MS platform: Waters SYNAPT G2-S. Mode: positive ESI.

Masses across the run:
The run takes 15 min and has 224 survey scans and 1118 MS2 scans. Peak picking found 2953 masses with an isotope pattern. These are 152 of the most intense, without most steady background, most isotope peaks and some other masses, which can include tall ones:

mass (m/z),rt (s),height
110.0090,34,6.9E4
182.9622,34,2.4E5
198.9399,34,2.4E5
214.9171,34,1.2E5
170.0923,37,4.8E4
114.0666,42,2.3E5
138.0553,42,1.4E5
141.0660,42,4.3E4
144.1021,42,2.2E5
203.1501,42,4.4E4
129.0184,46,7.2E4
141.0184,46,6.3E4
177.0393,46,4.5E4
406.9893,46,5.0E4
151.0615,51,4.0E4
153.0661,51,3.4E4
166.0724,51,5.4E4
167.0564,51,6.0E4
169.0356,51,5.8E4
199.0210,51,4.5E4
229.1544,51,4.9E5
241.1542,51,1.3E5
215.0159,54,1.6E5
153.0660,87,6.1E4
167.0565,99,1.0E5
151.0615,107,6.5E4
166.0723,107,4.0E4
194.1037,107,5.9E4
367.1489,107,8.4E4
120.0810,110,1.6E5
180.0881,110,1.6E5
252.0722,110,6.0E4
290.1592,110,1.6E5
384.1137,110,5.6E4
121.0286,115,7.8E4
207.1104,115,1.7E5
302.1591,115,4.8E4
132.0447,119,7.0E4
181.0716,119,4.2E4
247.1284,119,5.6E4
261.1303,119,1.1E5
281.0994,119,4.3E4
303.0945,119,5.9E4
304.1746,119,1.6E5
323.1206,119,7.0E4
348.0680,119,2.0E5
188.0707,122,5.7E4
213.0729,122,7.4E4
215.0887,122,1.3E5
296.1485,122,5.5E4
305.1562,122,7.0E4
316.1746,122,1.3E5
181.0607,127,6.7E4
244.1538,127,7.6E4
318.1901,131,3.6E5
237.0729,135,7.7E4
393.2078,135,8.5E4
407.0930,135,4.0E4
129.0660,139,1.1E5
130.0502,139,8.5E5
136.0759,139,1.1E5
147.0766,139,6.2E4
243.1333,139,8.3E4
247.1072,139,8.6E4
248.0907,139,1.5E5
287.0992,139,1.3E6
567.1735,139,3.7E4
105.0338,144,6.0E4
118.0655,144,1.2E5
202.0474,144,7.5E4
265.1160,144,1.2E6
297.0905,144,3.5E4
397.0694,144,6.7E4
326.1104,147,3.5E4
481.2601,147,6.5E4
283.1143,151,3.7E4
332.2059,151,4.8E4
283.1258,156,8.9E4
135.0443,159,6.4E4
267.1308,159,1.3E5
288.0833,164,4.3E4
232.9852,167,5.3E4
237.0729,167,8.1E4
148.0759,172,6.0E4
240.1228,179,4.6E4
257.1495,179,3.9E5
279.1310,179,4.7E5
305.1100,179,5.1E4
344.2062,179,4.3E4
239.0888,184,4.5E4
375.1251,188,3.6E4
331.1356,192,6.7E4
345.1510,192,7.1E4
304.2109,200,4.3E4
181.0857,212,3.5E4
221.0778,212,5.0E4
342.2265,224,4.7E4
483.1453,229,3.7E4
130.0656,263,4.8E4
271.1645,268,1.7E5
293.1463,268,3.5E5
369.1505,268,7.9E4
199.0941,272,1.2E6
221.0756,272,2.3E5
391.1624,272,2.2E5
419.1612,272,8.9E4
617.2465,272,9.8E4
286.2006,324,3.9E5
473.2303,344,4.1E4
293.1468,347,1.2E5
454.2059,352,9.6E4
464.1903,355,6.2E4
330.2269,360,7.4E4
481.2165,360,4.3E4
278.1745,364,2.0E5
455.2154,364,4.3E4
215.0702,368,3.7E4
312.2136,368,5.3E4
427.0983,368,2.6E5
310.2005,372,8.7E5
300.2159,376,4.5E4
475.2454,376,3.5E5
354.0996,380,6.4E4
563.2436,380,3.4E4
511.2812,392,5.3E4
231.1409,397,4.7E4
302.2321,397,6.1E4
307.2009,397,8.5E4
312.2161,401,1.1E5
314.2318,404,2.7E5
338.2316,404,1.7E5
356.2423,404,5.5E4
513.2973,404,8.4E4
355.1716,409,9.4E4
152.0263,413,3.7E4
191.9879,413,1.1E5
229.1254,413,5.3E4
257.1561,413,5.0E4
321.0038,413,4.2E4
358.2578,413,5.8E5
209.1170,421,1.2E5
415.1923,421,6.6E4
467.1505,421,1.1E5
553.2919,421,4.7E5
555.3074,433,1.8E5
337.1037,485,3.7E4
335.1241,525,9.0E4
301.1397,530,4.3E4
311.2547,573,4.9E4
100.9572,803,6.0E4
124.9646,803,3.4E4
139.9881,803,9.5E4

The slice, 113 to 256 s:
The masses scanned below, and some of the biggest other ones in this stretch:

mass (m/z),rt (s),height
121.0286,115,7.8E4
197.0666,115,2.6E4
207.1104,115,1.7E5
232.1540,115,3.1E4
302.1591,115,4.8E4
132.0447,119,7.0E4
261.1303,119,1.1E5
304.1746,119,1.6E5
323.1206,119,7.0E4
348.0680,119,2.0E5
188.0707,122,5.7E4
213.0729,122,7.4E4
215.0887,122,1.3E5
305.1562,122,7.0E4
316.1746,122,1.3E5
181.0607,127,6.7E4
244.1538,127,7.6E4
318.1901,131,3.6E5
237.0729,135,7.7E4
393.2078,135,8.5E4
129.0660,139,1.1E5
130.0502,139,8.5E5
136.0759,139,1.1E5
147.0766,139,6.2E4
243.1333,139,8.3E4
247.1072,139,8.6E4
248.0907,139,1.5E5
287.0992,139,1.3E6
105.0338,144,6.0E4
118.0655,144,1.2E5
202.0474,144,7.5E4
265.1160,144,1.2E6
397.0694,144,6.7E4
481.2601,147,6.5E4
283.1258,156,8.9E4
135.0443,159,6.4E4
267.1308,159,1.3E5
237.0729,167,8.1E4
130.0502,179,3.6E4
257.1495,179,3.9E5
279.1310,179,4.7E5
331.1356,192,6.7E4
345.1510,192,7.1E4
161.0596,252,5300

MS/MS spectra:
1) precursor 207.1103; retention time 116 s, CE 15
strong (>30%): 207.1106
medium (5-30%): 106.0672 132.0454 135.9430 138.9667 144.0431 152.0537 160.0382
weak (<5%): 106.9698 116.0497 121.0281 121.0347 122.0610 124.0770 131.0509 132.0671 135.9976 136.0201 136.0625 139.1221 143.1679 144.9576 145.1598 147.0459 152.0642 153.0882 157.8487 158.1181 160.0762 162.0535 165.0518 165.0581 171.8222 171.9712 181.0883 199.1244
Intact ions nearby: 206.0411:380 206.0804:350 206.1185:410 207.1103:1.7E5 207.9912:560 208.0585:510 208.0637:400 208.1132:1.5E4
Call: Ion formula C9H16N2NaO2+; adduct and structure open. Another ion of the same compound would help confirm this.

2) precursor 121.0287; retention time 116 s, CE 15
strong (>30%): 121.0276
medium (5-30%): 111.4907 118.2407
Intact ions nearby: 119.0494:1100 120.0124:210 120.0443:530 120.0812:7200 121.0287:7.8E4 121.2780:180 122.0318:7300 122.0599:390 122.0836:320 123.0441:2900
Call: Tentative composition C7H5O2+. May be an in-source fragment.

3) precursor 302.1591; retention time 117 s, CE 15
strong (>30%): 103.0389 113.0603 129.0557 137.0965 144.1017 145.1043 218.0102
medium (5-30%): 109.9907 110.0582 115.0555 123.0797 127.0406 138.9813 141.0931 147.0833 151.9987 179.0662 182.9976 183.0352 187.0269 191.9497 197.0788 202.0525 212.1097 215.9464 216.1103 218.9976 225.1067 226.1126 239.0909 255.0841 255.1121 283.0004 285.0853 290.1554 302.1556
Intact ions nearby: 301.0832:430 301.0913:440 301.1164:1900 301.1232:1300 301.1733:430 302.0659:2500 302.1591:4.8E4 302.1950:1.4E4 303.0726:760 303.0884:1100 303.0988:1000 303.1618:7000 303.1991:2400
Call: Tentative composition C14H24NO6+. A better scan would help confirm this.

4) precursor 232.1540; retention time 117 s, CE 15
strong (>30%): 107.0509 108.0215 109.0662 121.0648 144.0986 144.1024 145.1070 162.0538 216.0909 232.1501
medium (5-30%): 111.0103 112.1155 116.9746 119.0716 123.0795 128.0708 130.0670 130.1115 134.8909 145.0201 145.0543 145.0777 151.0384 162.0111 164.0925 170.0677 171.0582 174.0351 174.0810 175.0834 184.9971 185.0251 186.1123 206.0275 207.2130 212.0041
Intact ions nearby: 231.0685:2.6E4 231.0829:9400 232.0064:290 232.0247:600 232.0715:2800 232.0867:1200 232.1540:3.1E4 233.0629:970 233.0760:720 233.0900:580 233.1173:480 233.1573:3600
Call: Tentative composition C11H22NO4+. Some main peaks are unassigned, so the spectrum may be mixed.

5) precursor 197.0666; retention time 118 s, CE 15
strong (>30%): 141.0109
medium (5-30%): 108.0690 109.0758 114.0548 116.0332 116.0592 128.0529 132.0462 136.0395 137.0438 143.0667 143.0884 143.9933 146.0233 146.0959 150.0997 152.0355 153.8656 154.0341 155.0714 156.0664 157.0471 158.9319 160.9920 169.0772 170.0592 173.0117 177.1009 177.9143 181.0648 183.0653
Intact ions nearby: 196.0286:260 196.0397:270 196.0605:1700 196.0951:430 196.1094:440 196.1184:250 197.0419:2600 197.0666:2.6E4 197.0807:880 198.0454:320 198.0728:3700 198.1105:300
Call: Tentative composition C7H9N4O3+. A better scan would help confirm this. Some main peaks are unassigned, so the spectrum may be mixed.

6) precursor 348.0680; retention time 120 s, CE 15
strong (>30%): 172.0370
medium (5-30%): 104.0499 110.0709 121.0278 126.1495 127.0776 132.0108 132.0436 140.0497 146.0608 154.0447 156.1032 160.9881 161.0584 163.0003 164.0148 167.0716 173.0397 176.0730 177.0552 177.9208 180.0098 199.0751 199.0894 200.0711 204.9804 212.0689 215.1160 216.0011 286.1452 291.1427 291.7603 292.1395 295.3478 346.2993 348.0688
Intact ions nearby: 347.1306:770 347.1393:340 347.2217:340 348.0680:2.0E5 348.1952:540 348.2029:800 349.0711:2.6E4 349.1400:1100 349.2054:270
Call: Likely formula C14H15NO8 ([M+Na]+, ion C14H15NNaO8+). Class: Organooxygen compounds. A better scan would help confirm this.
Peak assignments: 348.0688 C14H15NNaO8+ precursor; 212.0689 C11H11NNaO2+; 200.0711 C12H10NO2+; 199.0751 C13H11O2+; 177.0552 C10H9O3+; 172.0370 C8H7NNaO2+; 167.0716 C9H11O3+; 163.0003 C6H4NaO4+; 161.0584 C8H10NaO2+; 146.0608 C9H8NO+; 140.0497 C10H6N+; 132.0436 C8H6NO+; 121.0278 C7H5O2+; 104.0499 C7H6N+

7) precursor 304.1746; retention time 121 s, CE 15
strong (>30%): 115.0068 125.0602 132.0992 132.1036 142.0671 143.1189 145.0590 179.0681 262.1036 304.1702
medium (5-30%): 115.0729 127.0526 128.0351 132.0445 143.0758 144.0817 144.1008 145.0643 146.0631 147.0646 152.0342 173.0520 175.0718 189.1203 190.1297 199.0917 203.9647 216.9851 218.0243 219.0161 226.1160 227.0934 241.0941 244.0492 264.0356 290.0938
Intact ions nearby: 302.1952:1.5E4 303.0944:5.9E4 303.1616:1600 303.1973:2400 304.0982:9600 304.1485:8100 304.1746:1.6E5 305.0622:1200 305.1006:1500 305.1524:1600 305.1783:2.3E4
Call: Small ions: 144.0817 C10H10N+, 143.1189 C7H15N2O+.

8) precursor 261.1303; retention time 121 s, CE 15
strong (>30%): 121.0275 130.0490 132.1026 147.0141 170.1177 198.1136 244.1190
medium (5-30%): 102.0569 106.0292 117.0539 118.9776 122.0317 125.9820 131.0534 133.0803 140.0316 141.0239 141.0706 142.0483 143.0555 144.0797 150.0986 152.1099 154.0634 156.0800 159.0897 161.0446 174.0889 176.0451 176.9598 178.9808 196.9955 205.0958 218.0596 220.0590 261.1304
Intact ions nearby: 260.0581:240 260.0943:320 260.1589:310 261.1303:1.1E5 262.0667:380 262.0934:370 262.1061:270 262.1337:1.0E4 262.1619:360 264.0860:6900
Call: Small ions: 141.0706 C11H9+, 117.0539 C5H9O3+.

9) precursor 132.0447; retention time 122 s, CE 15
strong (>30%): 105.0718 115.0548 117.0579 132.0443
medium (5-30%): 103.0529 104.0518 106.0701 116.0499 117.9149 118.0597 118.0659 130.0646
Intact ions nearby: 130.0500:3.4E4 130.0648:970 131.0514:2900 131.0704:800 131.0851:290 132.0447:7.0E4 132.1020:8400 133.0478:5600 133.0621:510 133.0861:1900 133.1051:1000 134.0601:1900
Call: Comes out with scan 6, which has this ion among its fragments, so it may be a piece formed before the scan. Without that clue: Tentative composition C8H6NO+. Some main peaks are unassigned, so the spectrum may be mixed.

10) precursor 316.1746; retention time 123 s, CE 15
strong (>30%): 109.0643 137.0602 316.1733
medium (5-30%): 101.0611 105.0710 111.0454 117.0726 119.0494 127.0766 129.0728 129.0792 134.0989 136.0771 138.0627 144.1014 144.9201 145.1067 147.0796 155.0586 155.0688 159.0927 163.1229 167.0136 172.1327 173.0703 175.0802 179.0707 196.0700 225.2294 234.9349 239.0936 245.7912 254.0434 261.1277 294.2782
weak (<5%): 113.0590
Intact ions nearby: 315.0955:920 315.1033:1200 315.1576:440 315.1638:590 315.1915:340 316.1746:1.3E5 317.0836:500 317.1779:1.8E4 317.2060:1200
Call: A weak lead: CAR 8:2;O2, C15H25NO6, [M+H]+. A better scan would help confirm this.
Peak assignments: 316.1733 C15H26NO6+ precursor; 239.0936 C12H15O5+; 172.1327 C9H18NO2+; 147.0796 C10H11O+; 144.1014 C7H14NO2+; 137.0602 C8H9O2+; 136.0771 C8H10NO+; 127.0766 C7H11O2+; 119.0494 C8H7O+; 113.0590 C6H9O2+; 111.0454 C6H7O2+; 109.0643 C7H9O+; 105.0710 C8H9+; 101.0611 C5H9O2+

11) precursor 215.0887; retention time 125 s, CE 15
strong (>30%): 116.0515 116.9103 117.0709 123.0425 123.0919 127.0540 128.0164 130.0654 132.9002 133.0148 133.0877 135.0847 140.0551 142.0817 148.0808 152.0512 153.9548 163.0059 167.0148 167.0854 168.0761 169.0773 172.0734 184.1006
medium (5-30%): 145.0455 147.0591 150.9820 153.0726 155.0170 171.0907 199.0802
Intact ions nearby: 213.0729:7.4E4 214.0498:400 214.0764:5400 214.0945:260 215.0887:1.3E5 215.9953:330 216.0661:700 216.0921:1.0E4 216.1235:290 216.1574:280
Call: Neutral losses: CH4S to 167.0854. Small ions: 123.0919 C7H11N2+, 117.0709 C9H9+.

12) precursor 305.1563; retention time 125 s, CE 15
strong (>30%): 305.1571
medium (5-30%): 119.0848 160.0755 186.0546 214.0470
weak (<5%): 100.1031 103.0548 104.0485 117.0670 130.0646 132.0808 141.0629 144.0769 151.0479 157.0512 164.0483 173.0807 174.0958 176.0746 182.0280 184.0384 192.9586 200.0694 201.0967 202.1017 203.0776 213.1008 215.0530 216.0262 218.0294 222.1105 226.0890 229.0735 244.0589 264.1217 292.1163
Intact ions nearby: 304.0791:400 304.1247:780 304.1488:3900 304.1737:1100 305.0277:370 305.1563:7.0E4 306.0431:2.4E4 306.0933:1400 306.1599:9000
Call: Small ions: 132.0808 C9H10N+, 103.0548 C8H7+.

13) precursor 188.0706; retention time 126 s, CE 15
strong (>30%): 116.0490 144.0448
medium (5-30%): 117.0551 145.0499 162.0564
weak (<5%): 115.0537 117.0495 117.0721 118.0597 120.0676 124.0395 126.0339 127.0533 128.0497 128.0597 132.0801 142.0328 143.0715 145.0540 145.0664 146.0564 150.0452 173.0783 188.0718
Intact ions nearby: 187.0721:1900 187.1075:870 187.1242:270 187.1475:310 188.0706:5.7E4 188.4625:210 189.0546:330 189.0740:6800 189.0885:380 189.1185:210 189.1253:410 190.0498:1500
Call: Ion formula C11H10NO2+; adduct and structure open. Class: Indoles and derivatives.
Peak assignments: 188.0718 C11H10NO2+ precursor; 162.0564 C9H8NO2+ loss of C2H2; 144.0448 C9H6NO+ loss of C2H4O; 116.0490 C8H6N+ loss of C3H4O2; 115.0537 C9H7+ loss of C2H3NO2

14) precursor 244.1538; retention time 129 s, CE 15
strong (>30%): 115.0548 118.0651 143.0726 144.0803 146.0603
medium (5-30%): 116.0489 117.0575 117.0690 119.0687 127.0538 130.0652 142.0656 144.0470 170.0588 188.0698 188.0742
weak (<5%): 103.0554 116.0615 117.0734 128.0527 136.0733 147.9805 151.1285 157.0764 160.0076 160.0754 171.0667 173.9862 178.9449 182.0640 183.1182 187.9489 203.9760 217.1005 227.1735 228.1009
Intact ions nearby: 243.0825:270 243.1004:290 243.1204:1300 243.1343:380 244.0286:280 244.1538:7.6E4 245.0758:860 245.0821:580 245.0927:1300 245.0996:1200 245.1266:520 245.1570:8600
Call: Tentative composition C12H22NO4+. A better scan would help confirm this.
Peak assignments: 146.0603 C9H8NO+; 144.0803 C10H10N+; 142.0656 C10H8N+; 130.0652 C9H8N+; 127.0538 C10H7+; 118.0651 C8H8N+; 117.0690 C9H9+; 116.0489 C8H6N+; 115.0548 C9H7+; 103.0554 C8H7+

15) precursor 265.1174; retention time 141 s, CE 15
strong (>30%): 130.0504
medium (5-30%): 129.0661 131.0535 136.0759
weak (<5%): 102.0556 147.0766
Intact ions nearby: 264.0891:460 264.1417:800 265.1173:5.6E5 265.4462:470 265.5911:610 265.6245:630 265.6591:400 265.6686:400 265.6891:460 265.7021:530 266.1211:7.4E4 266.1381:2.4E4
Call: Phenylacetylglutamine, NC(=O)CCC(NC(=O)Cc1ccccc1)C(=O)O; C13H16N2O4, [M+H]+. No standard was run. Class: Carboxylic acids and derivatives.
Peak assignments: 136.0759 C8H10NO+ (*NC(=O)Cc1ccccc1); 130.0504 C5H8NO3+ (*C(CCC(N)=O)C(=O)O); 129.0661 C5H9N2O2+
Structure candidates for C13H16N2O4 [M+H]+, most likely first: Phenylacetylglutamine, NC(=O)CCC(NC(=O)Cc1ccccc1)C(=O)O (94%); none of these (6%)

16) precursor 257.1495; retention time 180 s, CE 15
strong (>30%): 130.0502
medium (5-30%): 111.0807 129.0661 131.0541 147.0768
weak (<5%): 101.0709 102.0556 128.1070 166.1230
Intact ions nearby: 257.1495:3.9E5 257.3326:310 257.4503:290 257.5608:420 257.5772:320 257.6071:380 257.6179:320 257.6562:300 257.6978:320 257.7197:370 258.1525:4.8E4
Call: Likely formula C12H20N2O4 ([M+H]+, ion C12H21N2O4+). Class: Carboxylic acids and derivatives.
Peak assignments: 147.0768 C5H11N2O3+; 130.0502 C5H8NO3+; 129.0661 C5H9N2O2+; 128.1070 C7H14NO+; 111.0807 C7H11O+
Structure candidates for C12H20N2O4 [M+H]+, most likely first: C=CCCCCC(=O)NC(CCC(N)=O)C(=O)O (in silico) (8%); N(2)-[(2E)-3-methylhex-2-enoyl]-glutamine, CCCC(C)=CC(=O)NC(CCC(N)=O)C(=O)O (3%); none of these (89%)

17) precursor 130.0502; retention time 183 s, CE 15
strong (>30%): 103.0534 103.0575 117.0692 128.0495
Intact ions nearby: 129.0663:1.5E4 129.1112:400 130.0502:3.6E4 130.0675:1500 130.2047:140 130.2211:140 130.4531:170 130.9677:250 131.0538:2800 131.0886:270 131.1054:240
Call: Tentative composition C5H8NO3+. May be an in-source fragment. Some main peaks are unassigned, so the spectrum may be mixed.

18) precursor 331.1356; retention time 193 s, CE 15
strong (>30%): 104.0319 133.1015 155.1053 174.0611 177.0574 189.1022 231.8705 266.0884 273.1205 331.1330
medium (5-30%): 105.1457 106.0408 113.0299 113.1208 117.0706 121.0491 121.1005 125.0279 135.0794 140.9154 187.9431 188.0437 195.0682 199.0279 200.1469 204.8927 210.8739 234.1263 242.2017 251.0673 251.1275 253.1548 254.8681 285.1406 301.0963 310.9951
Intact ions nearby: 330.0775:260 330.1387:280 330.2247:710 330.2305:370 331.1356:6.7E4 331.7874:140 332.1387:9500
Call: Neutral losses: C6H8O6 to 155.1053. Small ions: 133.1015 C10H13+, 117.0706 C9H9+.

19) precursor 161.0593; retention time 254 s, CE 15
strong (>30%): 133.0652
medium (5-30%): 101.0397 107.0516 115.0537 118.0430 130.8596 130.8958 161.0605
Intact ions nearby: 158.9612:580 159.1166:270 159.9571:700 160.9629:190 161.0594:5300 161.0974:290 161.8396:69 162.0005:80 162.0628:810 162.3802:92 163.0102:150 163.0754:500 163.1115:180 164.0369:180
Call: Ion formula C10H9O2+; adduct and structure open.
Peak assignments: 161.0605 C10H9O2+ precursor; 133.0652 C9H9O+ loss of CO; 115.0537 C9H7+ loss of CH2O2; 101.0397 C8H5+ loss of C2H4O2

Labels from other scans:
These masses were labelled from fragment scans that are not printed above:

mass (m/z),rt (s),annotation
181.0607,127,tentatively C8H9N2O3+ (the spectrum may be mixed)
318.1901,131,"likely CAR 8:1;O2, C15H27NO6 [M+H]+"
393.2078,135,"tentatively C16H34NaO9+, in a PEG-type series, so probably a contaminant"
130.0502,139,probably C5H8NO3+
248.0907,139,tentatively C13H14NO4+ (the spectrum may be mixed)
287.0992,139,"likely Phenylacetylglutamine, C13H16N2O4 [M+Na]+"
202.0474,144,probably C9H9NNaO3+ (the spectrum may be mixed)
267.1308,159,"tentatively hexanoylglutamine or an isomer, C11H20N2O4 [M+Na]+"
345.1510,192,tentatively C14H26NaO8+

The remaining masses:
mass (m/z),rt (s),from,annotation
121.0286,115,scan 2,tentatively C7H5O2+
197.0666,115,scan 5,tentatively C7H9N4O3+ (the spectrum may be mixed)
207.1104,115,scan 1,probably C9H16N2NaO2+
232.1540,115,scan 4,tentatively C11H22NO4+ (the spectrum may be mixed)
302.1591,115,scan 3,tentatively C14H24NO6+
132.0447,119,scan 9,tentatively C8H6NO+ (the spectrum may be mixed)
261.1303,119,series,"likely an ethoxylated polymer, one of a series with steps of C2H4O"
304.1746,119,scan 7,unknown
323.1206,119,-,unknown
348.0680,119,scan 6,probably C14H15NO8 [M+Na]+
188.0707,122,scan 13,C11H10NO2+
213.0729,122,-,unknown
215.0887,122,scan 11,unknown
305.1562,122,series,"likely an ethoxylated polymer, one of a series with steps of C2H4O"
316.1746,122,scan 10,"tentatively CAR 8:2;O2, C15H25NO6 [M+H]+"
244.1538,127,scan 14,"tentatively C12H22NO4+, in a PEG-type series, so probably a contaminant"
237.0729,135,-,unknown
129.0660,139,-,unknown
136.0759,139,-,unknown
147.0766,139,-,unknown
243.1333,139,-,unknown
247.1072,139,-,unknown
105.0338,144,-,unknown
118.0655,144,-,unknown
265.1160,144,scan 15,"Phenylacetylglutamine, C13H16N2O4 [M+H]+"
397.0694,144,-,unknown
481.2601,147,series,"likely an ethoxylated polymer, one of a series with steps of C2H4O"
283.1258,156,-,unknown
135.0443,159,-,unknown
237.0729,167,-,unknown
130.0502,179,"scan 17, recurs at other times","tentatively C5H8NO3+ (the spectrum may be mixed) (perhaps background, or a peak's tail)"
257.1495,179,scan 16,probably C12H20N2O4 [M+H]+
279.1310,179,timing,probably [M+Na]+ of the molecule that gives 257.1495 (C12H20N2O4)
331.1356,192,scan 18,unknown
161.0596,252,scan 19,C10H9O2+

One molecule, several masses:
- At 179 s, 2 masses probably come from one molecule, C12H20N2O4: 257.1495 [M+H]+ and 279.1310 [M+Na]+.